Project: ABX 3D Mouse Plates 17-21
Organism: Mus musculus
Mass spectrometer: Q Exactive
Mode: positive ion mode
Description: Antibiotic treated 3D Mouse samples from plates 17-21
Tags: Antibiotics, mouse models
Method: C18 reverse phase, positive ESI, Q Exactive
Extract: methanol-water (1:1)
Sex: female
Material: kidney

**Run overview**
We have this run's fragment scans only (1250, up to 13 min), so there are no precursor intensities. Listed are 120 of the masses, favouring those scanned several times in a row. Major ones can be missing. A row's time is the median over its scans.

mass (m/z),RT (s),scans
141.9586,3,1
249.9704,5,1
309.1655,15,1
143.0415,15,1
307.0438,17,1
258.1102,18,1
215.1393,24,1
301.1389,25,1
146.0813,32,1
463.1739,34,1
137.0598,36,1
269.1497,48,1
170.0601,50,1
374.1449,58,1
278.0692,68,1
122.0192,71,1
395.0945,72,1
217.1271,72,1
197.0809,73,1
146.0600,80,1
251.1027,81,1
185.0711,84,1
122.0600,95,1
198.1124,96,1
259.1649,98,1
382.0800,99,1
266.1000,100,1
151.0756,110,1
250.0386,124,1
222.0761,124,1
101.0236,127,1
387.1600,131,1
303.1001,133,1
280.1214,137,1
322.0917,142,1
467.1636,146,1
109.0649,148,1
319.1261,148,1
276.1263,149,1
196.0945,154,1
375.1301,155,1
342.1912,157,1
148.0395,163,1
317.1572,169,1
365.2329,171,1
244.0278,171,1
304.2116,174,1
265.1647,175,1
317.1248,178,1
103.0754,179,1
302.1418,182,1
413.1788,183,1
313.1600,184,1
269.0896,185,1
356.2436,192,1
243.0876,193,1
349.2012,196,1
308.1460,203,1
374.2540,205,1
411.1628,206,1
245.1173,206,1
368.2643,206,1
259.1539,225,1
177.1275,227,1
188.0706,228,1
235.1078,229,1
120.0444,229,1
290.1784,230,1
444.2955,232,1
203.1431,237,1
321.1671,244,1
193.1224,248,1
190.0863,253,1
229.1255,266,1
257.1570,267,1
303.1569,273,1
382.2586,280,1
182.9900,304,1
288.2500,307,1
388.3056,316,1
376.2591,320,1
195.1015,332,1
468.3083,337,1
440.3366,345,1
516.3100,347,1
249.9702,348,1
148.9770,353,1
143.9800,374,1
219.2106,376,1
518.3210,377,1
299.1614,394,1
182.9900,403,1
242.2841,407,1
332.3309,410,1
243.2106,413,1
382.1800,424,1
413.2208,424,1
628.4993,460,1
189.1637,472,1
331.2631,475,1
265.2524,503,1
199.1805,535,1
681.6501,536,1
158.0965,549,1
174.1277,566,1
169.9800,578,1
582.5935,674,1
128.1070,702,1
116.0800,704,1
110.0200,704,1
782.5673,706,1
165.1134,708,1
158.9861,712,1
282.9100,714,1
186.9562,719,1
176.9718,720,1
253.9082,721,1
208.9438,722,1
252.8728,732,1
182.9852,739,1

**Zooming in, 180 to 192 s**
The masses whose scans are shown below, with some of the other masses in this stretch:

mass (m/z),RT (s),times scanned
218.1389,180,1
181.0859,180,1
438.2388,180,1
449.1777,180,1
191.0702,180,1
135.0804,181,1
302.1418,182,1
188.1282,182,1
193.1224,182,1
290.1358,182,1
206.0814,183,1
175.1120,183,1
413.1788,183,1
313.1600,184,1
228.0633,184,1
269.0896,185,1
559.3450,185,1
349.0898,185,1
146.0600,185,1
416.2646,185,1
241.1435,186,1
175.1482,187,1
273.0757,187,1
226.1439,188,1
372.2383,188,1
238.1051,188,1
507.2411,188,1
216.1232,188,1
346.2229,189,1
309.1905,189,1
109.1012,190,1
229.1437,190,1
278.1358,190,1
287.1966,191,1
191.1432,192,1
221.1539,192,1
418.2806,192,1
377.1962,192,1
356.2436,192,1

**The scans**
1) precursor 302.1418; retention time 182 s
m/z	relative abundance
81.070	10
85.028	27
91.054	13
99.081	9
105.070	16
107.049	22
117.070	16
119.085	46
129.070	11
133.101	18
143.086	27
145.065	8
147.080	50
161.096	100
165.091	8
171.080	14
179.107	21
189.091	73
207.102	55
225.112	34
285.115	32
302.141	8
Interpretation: Ion formula C14H24NO4S+; adduct and structure open. Confidence 0.92.

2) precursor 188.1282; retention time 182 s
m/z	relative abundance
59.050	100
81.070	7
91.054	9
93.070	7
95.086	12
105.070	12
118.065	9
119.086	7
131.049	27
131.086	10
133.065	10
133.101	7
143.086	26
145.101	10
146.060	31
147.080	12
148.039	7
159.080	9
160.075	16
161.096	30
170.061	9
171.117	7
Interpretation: Assigned product ions: 105.070 C8H9+, 95.086 C7H11+, 59.050 C3H7O+. Ion formula C9H18NO3+; adduct and structure open.

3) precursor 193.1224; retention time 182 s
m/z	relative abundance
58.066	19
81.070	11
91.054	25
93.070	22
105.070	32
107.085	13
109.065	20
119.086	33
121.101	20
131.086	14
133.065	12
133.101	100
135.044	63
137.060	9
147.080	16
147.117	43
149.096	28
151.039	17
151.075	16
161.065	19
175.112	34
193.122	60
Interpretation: Fragment formulas: 147.117 C11H15+, 135.044 C8H7O2+, 133.101 C10H13+. Ion formula C12H17O2+; adduct and structure open. Confidence 1.00.

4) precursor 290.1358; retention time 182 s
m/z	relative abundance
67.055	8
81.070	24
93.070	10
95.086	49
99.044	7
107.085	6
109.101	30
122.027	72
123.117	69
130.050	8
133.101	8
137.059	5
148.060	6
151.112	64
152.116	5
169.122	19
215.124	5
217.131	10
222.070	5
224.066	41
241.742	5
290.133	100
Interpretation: By mass alone: 151.112 C10H15O+, 123.117 C9H15+, 109.101 C8H13+, 95.086 C7H11+, 81.070 C6H9+.

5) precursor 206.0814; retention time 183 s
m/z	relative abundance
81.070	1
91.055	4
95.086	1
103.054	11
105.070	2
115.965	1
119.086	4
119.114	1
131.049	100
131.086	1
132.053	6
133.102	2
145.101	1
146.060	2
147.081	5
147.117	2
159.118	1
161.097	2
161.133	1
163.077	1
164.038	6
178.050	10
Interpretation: Ion C11H12NO3+, likely [M+H]+ of C11H11NO3; structure open. Confidence 0.80.
Ranked candidates for C11H11NO3 [M+H]+: 0.17 N-Cinnamoylglycine, O=C(O)CNC(=O)C=Cc1ccccc1 | 0.83 other

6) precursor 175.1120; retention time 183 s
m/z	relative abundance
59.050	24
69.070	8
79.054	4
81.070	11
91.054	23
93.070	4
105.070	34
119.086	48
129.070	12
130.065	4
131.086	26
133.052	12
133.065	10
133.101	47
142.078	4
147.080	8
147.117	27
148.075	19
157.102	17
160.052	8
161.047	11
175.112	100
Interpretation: Ion formula C12H15O+; adduct and structure open. Confidence 1.00.

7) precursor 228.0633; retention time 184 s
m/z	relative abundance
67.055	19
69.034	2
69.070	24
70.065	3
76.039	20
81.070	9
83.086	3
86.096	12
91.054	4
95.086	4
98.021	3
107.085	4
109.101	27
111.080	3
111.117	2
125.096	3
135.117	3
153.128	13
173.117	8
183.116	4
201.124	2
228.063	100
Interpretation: Appears at about the same time as scan 5, and the two masses fit one molecule, C11H11NO3, as [M+H]+ there and [M+Na]+ here. That would make the ion C11H11NNaO3+.

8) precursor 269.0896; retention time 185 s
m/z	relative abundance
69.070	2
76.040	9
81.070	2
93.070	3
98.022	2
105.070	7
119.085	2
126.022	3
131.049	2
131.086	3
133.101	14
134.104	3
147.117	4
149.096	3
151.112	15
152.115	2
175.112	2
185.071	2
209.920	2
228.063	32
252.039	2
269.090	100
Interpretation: Ion C13H14N2NaO3+, likely [M+Na]+ of C13H14N2O3; structure open. Confidence 0.73.

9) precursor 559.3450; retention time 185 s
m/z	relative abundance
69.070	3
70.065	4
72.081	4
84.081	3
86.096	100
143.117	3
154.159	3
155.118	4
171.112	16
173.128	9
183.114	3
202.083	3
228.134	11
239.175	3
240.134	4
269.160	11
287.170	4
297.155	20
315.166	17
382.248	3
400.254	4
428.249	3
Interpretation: Ion C25H47N6O8+, likely [M+H]+ of C25H46N6O8; structure open. Confidence 0.98. Class: Carboxylic acids and derivatives.

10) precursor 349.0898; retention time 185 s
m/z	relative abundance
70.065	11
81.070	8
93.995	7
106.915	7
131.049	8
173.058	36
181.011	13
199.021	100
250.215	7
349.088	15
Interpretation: Precursor loses C6H8O6 to 173.058. By mass alone: 81.070 C6H9+, 70.065 C4H8N+.

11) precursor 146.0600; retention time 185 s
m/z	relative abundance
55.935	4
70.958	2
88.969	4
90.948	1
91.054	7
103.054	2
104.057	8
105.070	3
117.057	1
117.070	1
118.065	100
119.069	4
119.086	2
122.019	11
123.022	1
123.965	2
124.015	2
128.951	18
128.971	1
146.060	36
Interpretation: Assigned product ions: 118.065 C8H8N+, 91.054 C7H7+. Ion formula C9H8NO+; adduct and structure open. Confidence 1.00. Class: Indoles and derivatives.

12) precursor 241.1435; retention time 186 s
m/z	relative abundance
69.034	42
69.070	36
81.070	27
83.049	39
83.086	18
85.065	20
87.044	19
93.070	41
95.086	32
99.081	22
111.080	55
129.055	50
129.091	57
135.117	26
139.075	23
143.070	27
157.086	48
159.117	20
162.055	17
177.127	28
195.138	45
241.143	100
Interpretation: Ion C13H21O4+, likely [M+H]+ of C13H20O4; structure open. Confidence 0.90.

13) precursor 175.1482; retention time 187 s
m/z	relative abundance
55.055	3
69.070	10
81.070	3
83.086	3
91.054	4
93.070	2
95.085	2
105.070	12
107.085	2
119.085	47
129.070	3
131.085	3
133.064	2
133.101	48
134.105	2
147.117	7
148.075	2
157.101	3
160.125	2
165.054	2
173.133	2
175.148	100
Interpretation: Ion formula C13H19+; adduct and structure open. Confidence 1.00.
Ranked candidates for C13H20O [M+H-H2O]+: 0.12 2,5,5-trimethyl-1,3,6,7-tetrahydronaphthalen-2-ol, CC1(O)CC=C2C(=CCCC2(C)C)C1 | 0.03 CC1=CC2=CC(O)CC(C)(C)C2CC1 (in silico) | 0.85 other

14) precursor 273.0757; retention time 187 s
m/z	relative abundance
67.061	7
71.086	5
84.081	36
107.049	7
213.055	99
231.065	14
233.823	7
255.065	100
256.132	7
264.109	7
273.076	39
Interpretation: Precursor loses H2O to 255.065, C2H2O to 231.065, C2H4O2 to 213.055. By mass alone: 84.081 C5H10N+, 71.086 C5H11+. Commonly read as 84.081 (lysine or pipecolate immonium), though other structures fit.

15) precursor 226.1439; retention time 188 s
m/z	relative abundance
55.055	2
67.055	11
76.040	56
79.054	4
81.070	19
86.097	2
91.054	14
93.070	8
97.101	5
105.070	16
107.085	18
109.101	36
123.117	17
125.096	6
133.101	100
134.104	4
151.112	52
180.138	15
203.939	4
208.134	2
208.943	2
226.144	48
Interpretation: Ion formula C12H20NO3+; adduct and structure open. Confidence 1.00. Class: Carboxylic acids and derivatives.

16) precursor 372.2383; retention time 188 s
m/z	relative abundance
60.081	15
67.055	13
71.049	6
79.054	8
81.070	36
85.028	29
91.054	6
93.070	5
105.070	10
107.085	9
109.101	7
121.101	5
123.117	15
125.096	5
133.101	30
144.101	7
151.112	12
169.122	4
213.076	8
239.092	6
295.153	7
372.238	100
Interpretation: Assigned product ions: 133.101 C10H13+, 81.070 C6H9+. [M+H]+ of CAR 12:2;O2, C19H33NO6 (rule-based lipid annotation).

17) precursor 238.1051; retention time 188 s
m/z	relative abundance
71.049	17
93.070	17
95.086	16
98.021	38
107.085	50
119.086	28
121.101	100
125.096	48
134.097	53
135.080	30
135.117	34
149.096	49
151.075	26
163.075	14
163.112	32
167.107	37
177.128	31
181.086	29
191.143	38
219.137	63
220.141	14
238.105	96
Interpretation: Ion C10H17NNaO4+, likely [M+Na]+ of C10H17NO4; structure open. Confidence 0.93. Class: Carboxylic acids and derivatives. Another ion of the same compound would help confirm this.

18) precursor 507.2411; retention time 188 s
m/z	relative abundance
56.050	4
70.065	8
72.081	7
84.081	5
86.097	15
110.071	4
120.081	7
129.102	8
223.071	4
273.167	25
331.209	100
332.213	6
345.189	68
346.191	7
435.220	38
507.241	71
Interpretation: Formula candidates: C19H35N6O10+ 0.18. Precursor loses C6H10O5 to 345.189, C6H8O6 to 331.209. By mass alone: 129.102 C6H13N2O+, 120.081 C8H10N+, 86.097 C5H12N+, 72.081 C4H10N+, 70.065 C4H8N+.

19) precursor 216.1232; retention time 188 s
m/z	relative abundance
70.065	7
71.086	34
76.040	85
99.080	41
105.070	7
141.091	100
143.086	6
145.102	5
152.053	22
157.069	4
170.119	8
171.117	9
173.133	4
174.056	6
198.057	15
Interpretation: Comes out with scan 17, and the two masses fit one molecule, C10H17NO4, as [M+Na]+ there and [M+H]+ here. That would make the ion C10H18NO4+.
Ranked candidates for C10H17NO4 [M+H]+: 0.21 CCCCCC(=O)CC(=O)NCC(=O)O (in silico) | 0.79 other

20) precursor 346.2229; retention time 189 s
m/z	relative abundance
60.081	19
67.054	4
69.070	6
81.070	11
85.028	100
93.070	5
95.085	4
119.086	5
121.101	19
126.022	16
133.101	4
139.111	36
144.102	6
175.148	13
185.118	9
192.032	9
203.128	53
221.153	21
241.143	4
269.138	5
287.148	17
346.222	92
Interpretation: [M+H]+ of CAR 10:1;O2, C17H31NO6 (rule-based lipid annotation). Only the carbons, unsaturation and extra oxygens of the chain are known.

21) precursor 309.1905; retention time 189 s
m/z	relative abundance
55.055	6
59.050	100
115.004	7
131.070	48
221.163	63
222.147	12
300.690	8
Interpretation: By mass alone: 59.050 C3H7O+, 55.055 C4H7+.

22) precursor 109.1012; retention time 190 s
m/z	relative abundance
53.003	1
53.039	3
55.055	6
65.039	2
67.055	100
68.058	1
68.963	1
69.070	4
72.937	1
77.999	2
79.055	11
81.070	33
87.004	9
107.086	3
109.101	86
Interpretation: Ion formula C8H13+; adduct and structure open. Confidence 1.00.

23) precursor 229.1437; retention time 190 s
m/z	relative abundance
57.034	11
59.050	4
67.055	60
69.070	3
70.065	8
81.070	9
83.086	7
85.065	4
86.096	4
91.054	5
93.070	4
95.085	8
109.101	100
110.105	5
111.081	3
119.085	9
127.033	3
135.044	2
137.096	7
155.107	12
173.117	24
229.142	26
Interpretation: Fragments: 109.101 C8H13+, 67.055 C5H7+. Ion C12H21O4+, likely [M+H]+ of C12H20O4; structure open. Confidence 0.95.

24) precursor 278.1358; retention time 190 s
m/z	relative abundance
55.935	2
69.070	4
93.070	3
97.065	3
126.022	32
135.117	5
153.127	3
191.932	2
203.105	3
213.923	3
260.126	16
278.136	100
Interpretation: Tentative composition C13H21NNaO4+. This scan alone may not settle the call.

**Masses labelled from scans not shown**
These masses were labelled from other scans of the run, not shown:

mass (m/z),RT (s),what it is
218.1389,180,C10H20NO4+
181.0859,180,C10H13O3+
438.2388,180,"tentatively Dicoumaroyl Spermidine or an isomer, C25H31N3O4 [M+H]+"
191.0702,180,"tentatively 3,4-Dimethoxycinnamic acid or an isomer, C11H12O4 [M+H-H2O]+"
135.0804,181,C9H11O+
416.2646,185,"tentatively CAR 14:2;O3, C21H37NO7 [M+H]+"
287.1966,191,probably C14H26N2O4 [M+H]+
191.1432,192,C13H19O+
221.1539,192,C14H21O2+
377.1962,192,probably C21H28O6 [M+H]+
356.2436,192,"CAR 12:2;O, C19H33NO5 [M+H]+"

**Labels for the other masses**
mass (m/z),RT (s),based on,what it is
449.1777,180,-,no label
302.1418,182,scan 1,C14H24NO4S+
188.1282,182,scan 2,probably C9H18NO3+
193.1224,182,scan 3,C12H17O2+
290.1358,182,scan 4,no label
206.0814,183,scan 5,probably C11H11NO3 [M+H]+
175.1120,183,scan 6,C12H15O+
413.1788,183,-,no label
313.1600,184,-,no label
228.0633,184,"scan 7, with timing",probably [M+Na]+ of the molecule that gives 206.0814 (C11H11NO3)
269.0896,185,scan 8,probably C13H14N2O3 [M+Na]+
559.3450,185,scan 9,probably C25H46N6O8 [M+H]+
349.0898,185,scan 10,no label
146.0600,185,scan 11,C9H8NO+
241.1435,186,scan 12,probably C13H20O4 [M+H]+
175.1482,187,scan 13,C13H19+
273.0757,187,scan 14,no label
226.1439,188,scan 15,C12H20NO3+
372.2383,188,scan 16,"CAR 12:2;O2, C19H33NO6 [M+H]+"
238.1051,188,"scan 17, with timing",probably [M+Na]+ of the molecule that gives 216.1232 (C10H17NO4)
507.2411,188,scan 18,no label
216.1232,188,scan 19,probably C10H17NO4 [M+H]+
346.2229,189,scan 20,"CAR 10:1;O2, C17H31NO6 [M+H]+"
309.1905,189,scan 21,no label
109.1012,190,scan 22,C8H13+
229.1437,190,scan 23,probably C12H20O4 [M+H]+
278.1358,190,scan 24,tentatively C13H21NNaO4+
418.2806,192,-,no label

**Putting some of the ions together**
- At 183 s, 2 masses probably come from one molecule, C11H11NO3: 206.0814 [M+H]+ and 228.0633 [M+Na]+.
- At 188 s, 2 masses probably come from one molecule, C10H17NO4: 216.1232 [M+H]+ and 238.1051 [M+Na]+.